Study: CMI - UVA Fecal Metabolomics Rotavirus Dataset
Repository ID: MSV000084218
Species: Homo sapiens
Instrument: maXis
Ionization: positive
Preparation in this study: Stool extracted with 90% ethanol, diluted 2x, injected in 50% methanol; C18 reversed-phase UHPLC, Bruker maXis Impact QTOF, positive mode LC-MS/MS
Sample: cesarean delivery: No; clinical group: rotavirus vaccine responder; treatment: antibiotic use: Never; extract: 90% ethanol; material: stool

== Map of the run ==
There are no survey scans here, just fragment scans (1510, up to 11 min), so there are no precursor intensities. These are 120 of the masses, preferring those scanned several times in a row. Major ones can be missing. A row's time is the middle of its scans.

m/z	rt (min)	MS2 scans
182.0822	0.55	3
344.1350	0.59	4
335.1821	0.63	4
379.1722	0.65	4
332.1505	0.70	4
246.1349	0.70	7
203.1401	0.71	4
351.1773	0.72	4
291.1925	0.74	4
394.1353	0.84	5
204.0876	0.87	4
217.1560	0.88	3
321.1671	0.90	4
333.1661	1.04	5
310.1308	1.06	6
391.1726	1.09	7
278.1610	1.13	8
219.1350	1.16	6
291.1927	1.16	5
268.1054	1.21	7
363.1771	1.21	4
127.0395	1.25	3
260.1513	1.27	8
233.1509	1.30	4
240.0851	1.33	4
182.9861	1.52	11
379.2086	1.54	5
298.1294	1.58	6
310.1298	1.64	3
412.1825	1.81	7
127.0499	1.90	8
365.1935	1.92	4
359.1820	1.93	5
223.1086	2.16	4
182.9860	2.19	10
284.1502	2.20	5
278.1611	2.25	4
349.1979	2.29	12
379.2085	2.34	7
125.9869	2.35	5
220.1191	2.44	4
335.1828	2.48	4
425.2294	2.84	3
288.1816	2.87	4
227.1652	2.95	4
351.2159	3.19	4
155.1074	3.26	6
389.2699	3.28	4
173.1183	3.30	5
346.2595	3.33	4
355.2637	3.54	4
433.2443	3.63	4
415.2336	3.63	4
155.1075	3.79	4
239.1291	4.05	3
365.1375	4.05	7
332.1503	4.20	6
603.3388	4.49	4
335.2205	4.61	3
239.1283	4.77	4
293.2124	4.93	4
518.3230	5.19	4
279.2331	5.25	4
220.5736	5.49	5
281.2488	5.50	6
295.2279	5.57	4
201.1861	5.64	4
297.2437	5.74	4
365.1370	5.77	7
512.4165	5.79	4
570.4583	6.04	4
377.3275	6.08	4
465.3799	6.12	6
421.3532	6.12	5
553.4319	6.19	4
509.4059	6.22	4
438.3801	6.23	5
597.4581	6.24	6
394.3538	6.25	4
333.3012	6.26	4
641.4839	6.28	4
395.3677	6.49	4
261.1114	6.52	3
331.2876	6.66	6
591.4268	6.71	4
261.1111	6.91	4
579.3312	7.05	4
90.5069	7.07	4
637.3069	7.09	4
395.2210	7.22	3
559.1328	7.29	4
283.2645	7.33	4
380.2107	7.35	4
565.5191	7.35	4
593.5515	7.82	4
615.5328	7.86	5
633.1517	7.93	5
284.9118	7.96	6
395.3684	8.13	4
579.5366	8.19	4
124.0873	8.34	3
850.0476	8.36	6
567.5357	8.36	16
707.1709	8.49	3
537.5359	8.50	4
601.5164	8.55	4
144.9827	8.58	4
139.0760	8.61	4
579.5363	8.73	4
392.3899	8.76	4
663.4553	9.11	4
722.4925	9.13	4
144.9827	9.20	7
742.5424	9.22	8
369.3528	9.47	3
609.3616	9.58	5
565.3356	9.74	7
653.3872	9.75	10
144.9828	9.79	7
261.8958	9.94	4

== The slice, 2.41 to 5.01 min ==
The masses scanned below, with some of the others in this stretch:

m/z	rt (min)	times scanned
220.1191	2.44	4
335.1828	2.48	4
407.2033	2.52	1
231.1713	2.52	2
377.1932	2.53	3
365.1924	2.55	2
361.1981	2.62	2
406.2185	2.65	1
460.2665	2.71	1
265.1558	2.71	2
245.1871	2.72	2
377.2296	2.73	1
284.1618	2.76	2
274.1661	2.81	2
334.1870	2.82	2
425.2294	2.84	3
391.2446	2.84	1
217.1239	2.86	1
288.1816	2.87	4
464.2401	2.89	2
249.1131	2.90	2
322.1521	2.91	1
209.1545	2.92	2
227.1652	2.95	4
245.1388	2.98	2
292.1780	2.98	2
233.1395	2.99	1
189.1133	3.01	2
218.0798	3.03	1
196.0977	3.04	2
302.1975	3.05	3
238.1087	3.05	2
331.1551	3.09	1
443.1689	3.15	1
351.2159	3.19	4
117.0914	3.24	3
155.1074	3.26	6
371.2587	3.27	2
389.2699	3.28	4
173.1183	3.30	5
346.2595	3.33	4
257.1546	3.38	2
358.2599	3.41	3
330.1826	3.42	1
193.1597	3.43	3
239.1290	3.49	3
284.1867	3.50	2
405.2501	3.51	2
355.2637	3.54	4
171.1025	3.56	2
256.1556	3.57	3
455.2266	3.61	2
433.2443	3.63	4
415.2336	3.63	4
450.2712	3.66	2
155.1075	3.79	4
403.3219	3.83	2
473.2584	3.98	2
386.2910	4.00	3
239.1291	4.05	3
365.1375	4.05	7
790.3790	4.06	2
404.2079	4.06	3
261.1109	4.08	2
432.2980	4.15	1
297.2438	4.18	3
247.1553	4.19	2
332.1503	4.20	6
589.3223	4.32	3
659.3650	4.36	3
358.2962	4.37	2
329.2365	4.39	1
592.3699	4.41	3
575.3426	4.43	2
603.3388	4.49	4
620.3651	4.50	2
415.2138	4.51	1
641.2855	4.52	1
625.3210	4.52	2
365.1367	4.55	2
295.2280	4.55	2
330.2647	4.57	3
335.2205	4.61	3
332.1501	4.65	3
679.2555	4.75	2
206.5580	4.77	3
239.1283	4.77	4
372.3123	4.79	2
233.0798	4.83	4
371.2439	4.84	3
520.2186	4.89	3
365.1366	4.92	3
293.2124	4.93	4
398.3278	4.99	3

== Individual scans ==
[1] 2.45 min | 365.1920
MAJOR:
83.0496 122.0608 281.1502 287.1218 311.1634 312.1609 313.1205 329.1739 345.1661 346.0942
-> Likely formula C15H28N2O8 ([M+H]+, ion C15H29N2O8+). This scan alone may not settle the call. (p = 0.87).
Peak formulas, by exact mass: 83.0496: C5H7O+; 122.0608: C7H8NO+; 281.1502: C14H21N2O4+; 329.1739: C15H25N2O6+ loss of 2 H2O

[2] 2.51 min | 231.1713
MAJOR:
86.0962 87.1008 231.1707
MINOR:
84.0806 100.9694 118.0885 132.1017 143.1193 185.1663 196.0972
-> [M+H]+ of C11H22N2O3; a weak lead is H-Ile-Val-OH, CCC(C)C(N)C(=O)NC(C(=O)O)C(C)C or something close to it. (p = 0.54).
Structure candidates for C11H22N2O3 [M+H]+, most likely first: H-Ile-Val-OH, CCC(C)C(N)C(=O)NC(C(=O)O)C(C)C (49%); Leucylvaline, CC(C)CC(N)C(=O)NC(C(=O)O)C(C)C (6%); none of these (45%)
Peak formulas, by exact mass: 84.0806: C5H10N+; 86.0962: C5H12N+; 132.1017: C6H14NO2+ loss of C5H9NO; 185.1663: C10H21N2O+ loss of CH2O2; 231.1707: C11H23N2O3+ (precursor)

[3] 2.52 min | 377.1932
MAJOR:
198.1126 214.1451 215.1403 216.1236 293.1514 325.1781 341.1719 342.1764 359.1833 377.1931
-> Likely formula C16H28N2O8 ([M+H]+, ion C16H29N2O8+). (p = 0.80).
Peak formulas, by exact mass: 198.1126: C10H16NO3+; 214.1451: C11H20NO3+; 215.1403: C10H19N2O3+; 216.1236: C10H18NO4+; 293.1514: C15H21N2O4+; 341.1719: C16H25N2O6+ loss of 2 H2O; 359.1833: C16H27N2O7+ loss of H2O; 377.1931: C16H29N2O8+ (precursor)

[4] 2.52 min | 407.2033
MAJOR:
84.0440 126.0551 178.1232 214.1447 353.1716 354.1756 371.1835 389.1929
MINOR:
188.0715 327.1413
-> Ion formula probably C17H31N2O9+. (p = 0.57).
Peak formulas, by exact mass: 84.0440: C4H6NO+; 126.0551: C6H8NO2+; 178.1232: C11H16NO+; 188.0715: C11H10NO2+; 214.1447: C11H20NO3+; 327.1413: C11H23N2O9+ loss of C6H8; 353.1716: C17H25N2O6+ loss of 3 H2O; 371.1835: C17H27N2O7+ loss of 2 H2O; 389.1929: C17H29N2O8+ loss of H2O

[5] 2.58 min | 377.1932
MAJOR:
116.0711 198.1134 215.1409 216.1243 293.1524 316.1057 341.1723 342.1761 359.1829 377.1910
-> Likely formula C16H28N2O8 ([M+H]+, ion C16H29N2O8+). (p = 0.94).
Structure candidates for C16H28N2O8 [M+H]+, most likely first: CC(C)C(NCC(=O)C(O)C(O)C(O)CO)C(=O)N1CCCC1C(=O)O (in silico) (11%); none of these (89%)
Peak formulas, by exact mass: 116.0711: C5H10NO2+; 198.1134: C10H16NO3+; 215.1409: C10H19N2O3+; 216.1243: C10H18NO4+; 293.1524: C15H21N2O4+; 341.1723: C16H25N2O6+ loss of 2 H2O; 359.1829: C16H27N2O7+ loss of H2O; 377.1910: C16H29N2O8+ (precursor)

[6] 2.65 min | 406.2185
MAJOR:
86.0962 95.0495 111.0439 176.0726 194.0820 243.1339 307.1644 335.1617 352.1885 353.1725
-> By mass alone: 86.0962 C5H12N+. Often a marker: 86.0962 (leucine or isoleucine immonium); isomers are possible.

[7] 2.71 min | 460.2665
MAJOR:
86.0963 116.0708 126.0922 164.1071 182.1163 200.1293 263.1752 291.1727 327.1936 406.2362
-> Mass differences fit 3 H2O to 406.2362. By mass alone: 126.0922 C7H12NO+, 116.0708 C5H10NO2+, 86.0963 C5H12N+. Often a marker: 86.0963 (leucine or isoleucine immonium); isomers are possible.

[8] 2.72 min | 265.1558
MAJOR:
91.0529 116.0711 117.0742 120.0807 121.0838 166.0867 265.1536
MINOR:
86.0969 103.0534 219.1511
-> Likely formula C14H20N2O3 ([M+H]+, ion C14H21N2O3+). (p = 0.93).
Peak formulas, by exact mass: 86.0969: C5H12N+; 103.0534: C8H7+; 116.0711: C5H10NO2+; 120.0807: C8H10N+; 166.0867: C9H12NO2+ loss of C5H9NO; 219.1511: C13H19N2O+ loss of CH2O2; 265.1536: C14H21N2O3+ (precursor)

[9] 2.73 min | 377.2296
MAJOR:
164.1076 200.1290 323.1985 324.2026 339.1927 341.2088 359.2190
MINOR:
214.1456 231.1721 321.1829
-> Likely formula C17H32N2O7 ([M+H]+, ion C17H33N2O7+). (p = 0.81).
Peak formulas, by exact mass: 164.1076: C10H14NO+; 200.1290: C10H18NO3+; 214.1456: C11H20NO3+; 231.1721: C11H23N2O3+; 323.1985: C17H27N2O4+ loss of 3 H2O; 341.2088: C17H29N2O5+ loss of 2 H2O; 359.2190: C17H31N2O6+ loss of H2O

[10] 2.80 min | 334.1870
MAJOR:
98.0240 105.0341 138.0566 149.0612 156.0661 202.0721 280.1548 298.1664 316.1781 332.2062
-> Mass differences fit 2 H2O to 298.1664, 3 H2O to 280.1548. By mass alone: 98.0240 C4H4NO2+.

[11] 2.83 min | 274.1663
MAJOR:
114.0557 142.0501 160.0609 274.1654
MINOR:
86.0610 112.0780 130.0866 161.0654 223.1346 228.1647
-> Likely formula C13H23NO5 ([M+H]+, ion C13H24NO5+). (p = 0.95).
Structure candidates for C13H23NO5 [M+H]+, most likely first: CCCCCC(=O)CC(NCCCC(=O)O)C(=O)O (in silico) (21%); none of these (79%)
Peak formulas, by exact mass: 86.0610: C4H8NO+; 114.0557: C5H8NO2+; 130.0866: C6H12NO2+; 142.0501: C6H8NO3+; 160.0609: C6H10NO4+; 274.1654: C13H24NO5+ (precursor)

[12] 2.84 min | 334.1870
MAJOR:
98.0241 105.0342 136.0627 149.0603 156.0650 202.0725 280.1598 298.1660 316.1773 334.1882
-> Formula C15H27NO7 ([M+H]+), rings plus double bonds: 3. No structure assigned.
Peak formulas, by exact mass: 98.0241: C4H4NO2+; 105.0342: C7H5O+; 149.0603: C9H9O2+; 156.0650: C7H10NO3+; 202.0725: C8H12NO5+; 298.1660: C15H24NO5+ loss of 2 H2O; 316.1773: C15H26NO6+ loss of H2O; 334.1882: C15H28NO7+ (precursor)

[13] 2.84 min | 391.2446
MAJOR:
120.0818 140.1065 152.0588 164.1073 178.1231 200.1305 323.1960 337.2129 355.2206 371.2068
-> Likely formula C18H34N2O7 ([M+H]+, ion C18H35N2O7+). This scan alone may not settle the call. (p = 0.86).
Peak formulas, by exact mass: 120.0818: C8H10N+; 140.1065: C8H14NO+; 152.0588: C7H8N2O2+•; 164.1073: C10H14NO+; 178.1231: C11H16NO+; 200.1305: C13H16N2+•; 323.1960: C17H27N2O4+; 337.2129: C18H29N2O4+ loss of 3 H2O

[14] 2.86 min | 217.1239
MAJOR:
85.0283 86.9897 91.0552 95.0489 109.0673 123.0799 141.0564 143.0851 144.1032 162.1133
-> Ion formula probably C14H17O2+. Much of the strong signal is not assigned to this ion.

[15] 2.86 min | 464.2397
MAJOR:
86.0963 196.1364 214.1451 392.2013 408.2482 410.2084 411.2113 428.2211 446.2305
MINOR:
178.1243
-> Mass differences fit H2O to 446.2305, 3 H2O to 410.2084. By mass alone: 86.0963 C5H12N+. Often a marker: 86.0963 (leucine or isoleucine immonium); isomers are possible.

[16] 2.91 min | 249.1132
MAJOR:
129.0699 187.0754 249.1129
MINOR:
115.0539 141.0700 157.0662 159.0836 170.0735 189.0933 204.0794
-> Composition C14H17O4+; not identified further. (p = 1.00).
Peak formulas, by exact mass: 115.0539: C9H7+; 129.0699: C10H9+; 141.0700: C11H9+; 157.0662: C11H9O+ loss of C3H8O3; 170.0735: C12H10O+•; 187.0754: C12H11O2+ loss of C2H6O2; 204.0794: C12H12O3+•; 249.1129: C14H17O4+ (precursor)

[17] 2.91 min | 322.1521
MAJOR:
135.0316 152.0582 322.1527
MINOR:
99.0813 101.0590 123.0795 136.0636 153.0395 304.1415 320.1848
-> Likely formula C14H19N5O4 ([M+H]+, ion C14H20N5O4+). (p = 0.87).
Structure candidates for C14H19N5O4 [M+H]+, most likely first: CC(C)C(=O)CC1OC(n2cnc3c(=O)[nH]c(N)nc32)CC1O (4%); CC(C)C(=O)Nc1nc2c(ncn2C2CCC(CO)O2)c(=O)[nH]1 (3%); CC(C)C(=O)Nc1nc2c(ncn2C2CC(O)C(C)O2)c(=O)[nH]1 (3%); none of these (90%)
Peak formulas, by exact mass: 99.0813: C6H11O+; 322.1527: C14H20N5O4+ (precursor)

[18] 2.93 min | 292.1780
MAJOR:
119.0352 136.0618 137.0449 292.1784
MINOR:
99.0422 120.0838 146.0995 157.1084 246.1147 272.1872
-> Formula candidates: C13H26NO6+ 0.17.

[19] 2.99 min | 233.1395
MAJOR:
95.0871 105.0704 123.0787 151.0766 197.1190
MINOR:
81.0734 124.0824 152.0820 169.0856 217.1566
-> Likely formula C11H20O5 ([M+H]+, ion C11H21O5+). (p = 0.74).
Peak formulas, by exact mass: 105.0704: C8H9+; 151.0766: C9H11O2+; 169.0856: C9H13O3+; 197.1190: C11H17O3+ loss of 2 H2O

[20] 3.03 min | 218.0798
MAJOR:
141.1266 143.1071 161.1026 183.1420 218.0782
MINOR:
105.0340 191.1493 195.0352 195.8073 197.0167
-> Composition C10H13NNaO3+; not identified further. This ion alone may not settle the call.

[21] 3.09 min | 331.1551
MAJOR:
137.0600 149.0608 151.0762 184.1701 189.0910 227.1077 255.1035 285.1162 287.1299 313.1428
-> Likely formula C19H22O5 ([M+H]+, ion C19H23O5+). (p = 0.84).
Peak formulas, by exact mass: 137.0600: C8H9O2+; 149.0608: C9H9O2+; 151.0762: C9H11O2+; 189.0910: C12H13O2+; 227.1077: C15H15O2+; 255.1035: C16H15O3+ loss of C3H8O2; 287.1299: C17H19O4+ loss of C2H4O; 313.1428: C19H21O4+ loss of H2O

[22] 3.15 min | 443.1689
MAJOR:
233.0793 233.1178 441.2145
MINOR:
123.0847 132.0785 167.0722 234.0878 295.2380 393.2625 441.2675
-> Ion formula probably C22H28NaO8+. (p = 0.82).
Peak formulas, by exact mass: 233.0793: C11H14NaO4+; 233.1178: C14H17O3+

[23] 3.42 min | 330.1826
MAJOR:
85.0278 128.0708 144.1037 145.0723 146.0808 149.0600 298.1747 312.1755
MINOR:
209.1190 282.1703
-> By mass alone: 146.0808 C6H12NO3+.

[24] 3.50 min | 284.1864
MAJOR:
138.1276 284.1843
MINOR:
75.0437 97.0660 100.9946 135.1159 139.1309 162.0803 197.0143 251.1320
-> Ion formula probably C15H26NO4+. (p = 0.81).
Peak formulas, by exact mass: 75.0437: C3H7O2+; 135.1159: C10H15+; 138.1276: C9H16N+; 284.1843: C15H26NO4+ (precursor)

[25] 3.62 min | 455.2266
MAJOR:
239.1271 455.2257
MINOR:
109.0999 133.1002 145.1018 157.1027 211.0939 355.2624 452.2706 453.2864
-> Ion formula probably C21H36NaO9+.
Peak formulas, by exact mass: 145.1018: C11H13+; 157.1027: C12H13+; 211.0939: C9H16NaO4+; 455.2257: C21H36NaO9+ (precursor)

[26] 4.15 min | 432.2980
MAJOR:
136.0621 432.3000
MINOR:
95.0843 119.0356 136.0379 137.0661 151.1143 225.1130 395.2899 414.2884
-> Likely formula C23H37N5O3 ([M+H]+, ion C23H38N5O3+). (p = 0.73).
Structure candidates for C23H37N5O3 [M+H]+, most likely first: O=C(O)CCCCCCCCCCCCCCCCC(=O)Nc1ncnc2nc[nH]c12 (in silico) (8%); 10-(6-aminopurin-9-yl)-8-oxooctadecanoic acid, CCCCCCCCC(CC(=O)CCCCCCC(=O)O)n1cnc2c(N)ncnc21 (6%); 9-(6-aminopurin-9-yl)-8-oxooctadecanoic acid, CCCCCCCCCC(C(=O)CCCCCCC(=O)O)n1cnc2c(N)ncnc21 (4%); none of these (82%)
Peak formulas, by exact mass: 119.0356: C5H3N4+; 136.0621: C5H6N5+; 432.3000: C23H38N5O3+ (precursor)

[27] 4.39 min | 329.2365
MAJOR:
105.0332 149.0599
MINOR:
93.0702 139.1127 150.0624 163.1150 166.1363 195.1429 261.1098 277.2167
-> By mass alone: 139.1127 C9H15O+, 93.0702 C7H9+.

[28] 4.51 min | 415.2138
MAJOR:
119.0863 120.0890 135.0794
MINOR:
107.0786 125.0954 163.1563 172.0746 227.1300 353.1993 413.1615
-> Likely formula C24H30O6 ([M+H]+, ion C24H31O6+). (p = 0.79).
Peak formulas, by exact mass: 119.0863: C9H11+; 125.0954: C8H13O+; 227.1300: C12H19O4+

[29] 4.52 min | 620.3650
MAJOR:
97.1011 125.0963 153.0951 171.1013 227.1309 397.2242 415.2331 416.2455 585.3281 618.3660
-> Ion formula probably C30H54NO12+. (p = 0.68).
Peak formulas, by exact mass: 97.1011: C7H13+; 125.0963: C8H13O+; 171.1013: C9H15O3+; 227.1309: C15H17NO+•; 397.2242: C21H33O7+; 415.2331: C21H35O8+; 585.3281: C30H49O11+ loss of H2O + NH3

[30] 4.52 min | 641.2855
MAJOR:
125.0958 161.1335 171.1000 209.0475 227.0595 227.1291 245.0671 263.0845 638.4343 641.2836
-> By mass alone: 161.1335 C12H17+.

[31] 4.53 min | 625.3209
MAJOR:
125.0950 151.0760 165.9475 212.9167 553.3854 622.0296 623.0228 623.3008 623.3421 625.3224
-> Ion formula probably C30H50NaO12+. This scan alone may not settle the call. Much of the strong signal is not assigned to this ion.

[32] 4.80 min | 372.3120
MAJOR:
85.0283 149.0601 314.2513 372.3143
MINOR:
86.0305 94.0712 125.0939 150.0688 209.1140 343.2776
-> Ion formula probably C21H42NO4+. (p = 0.74).
Peak formulas, by exact mass: 85.0283: C4H5O2+; 149.0601: C9H9O2+; 150.0688: C9H10O2+•; 372.3143: C21H42NO4+ (precursor)

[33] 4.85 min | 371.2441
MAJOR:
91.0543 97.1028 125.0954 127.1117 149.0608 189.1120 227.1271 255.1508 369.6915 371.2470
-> By mass alone: 91.0543 C7H7+. Often a marker: 91.0543 (benzyl or tropylium); isomers are possible.

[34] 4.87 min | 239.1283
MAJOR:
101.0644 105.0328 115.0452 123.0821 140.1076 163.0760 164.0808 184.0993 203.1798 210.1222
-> Likely formula C13H18O4 ([M+H]+, ion C13H19O4+). (p = 0.77).
Peak formulas, by exact mass: 105.0328: C7H5O+; 163.0760: C10H11O2+ loss of C3H8O2

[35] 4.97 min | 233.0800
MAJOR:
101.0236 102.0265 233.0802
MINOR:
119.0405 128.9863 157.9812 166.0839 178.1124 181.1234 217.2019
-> Ion formula probably C11H14NaO4+. This scan alone may not settle the call.

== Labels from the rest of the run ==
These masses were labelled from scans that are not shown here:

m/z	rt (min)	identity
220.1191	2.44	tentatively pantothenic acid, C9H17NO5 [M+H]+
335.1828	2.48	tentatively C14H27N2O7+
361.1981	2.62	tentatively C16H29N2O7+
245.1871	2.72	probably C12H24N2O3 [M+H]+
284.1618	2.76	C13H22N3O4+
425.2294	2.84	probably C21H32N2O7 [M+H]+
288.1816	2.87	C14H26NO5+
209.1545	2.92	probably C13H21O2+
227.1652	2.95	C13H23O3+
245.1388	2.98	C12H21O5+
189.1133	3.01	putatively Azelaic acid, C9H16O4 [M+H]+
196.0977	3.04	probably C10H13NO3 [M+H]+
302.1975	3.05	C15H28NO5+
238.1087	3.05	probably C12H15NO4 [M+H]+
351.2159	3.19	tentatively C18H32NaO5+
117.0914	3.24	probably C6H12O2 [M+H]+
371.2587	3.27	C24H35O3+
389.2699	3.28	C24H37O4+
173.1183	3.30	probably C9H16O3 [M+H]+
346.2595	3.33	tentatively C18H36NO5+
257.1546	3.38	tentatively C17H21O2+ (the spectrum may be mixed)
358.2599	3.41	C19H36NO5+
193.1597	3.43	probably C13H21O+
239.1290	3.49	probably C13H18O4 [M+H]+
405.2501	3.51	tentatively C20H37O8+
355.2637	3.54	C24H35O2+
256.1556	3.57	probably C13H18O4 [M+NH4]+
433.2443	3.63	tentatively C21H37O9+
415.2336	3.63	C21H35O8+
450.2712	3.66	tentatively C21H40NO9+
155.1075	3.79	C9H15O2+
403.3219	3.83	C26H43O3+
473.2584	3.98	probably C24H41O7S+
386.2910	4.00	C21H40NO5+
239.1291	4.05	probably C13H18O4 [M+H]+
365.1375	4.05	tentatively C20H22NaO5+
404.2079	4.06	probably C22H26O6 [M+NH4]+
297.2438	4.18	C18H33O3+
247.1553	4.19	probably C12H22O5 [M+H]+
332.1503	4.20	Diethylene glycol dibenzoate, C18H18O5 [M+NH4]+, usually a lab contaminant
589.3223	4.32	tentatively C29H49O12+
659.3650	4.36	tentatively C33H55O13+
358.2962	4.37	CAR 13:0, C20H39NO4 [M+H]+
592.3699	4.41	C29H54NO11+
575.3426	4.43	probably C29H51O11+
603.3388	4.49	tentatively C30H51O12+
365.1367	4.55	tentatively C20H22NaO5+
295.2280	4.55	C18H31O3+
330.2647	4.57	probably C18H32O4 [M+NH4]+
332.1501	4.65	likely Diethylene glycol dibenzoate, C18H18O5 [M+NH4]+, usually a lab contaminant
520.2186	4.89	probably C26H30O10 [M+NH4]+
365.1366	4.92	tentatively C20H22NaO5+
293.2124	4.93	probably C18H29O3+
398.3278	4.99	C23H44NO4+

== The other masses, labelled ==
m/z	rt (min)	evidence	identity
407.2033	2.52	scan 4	tentatively C17H31N2O9+
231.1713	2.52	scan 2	tentatively H-Ile-Val-OH or an isomer, C11H22N2O3 [M+H]+
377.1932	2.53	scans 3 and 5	probably C16H28N2O8 [M+H]+
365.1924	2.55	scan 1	probably C15H28N2O8 [M+H]+
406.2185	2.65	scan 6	not assigned
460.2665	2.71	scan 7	not assigned
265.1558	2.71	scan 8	probably C14H20N2O3 [M+H]+
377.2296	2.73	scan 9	probably C17H32N2O7 [M+H]+
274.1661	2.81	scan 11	probably C13H23NO5 [M+H]+
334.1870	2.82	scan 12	probably C15H27NO7 [M+H]+
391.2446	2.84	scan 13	probably C18H34N2O7 [M+H]+
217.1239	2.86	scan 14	tentatively C14H17O2+ (the spectrum may be mixed)
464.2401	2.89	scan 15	not assigned
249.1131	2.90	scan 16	C14H17O4+
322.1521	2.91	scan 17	probably C14H19N5O4 [M+H]+
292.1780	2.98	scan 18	not assigned
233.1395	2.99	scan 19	probably C11H20O5 [M+H]+
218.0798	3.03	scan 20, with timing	probably [M+Na]+ of the molecule that gives 196.0977 (C10H13NO3)
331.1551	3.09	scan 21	probably C19H22O5 [M+H]+
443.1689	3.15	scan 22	tentatively C22H28NaO8+
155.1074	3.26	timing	probably [M+H-H2O]+ of the molecule that gives 173.1183 (C9H16O3)
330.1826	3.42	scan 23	not assigned
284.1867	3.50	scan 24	tentatively C15H26NO4+
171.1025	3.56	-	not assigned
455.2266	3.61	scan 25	tentatively C21H36NaO9+
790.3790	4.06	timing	probably [2M+NH4]+ of the molecule that gives 404.2079 (C22H26O6)
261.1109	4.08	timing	probably [M+Na]+ of the molecule that gives 239.1291 (C13H18O4)
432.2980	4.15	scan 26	probably C23H37N5O3 [M+H]+
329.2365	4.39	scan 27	not assigned
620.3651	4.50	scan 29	tentatively C30H54NO12+
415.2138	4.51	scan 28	probably C24H30O6 [M+H]+
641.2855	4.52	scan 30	not assigned
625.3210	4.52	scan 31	tentatively C30H50NaO12+ (the spectrum may be mixed)
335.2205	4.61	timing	probably [M+Na]+ of the molecule that gives 330.2647 (C18H32O4)
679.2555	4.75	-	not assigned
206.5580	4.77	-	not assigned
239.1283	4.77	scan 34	probably C13H18O4 [M+H]+
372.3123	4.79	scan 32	tentatively C21H42NO4+
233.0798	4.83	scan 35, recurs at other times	tentatively C11H14NaO4+ (perhaps background, or a peak's tail)
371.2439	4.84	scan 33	not assigned

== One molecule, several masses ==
- At 3.04 min, 2 masses probably come from one molecule, C10H13NO3: 196.0977 [M+H]+ and 218.0798 [M+Na]+.
- At 3.30 min, 2 masses probably come from one molecule, C9H16O3: 173.1183 [M+H]+ and 155.1074 [M+H-H2O]+.
- At 4.05 min, 2 masses probably come from one molecule, C13H18O4: 239.1291 [M+H]+ and 261.1109 [M+Na]+.
- At 4.06 min, 2 masses probably come from one molecule, C22H26O6: 404.2079 [M+NH4]+ and 790.3790 [2M+NH4]+.
- At 4.57 min, 2 masses probably come from one molecule, C18H32O4: 330.2647 [M+NH4]+ and 335.2205 [M+Na]+.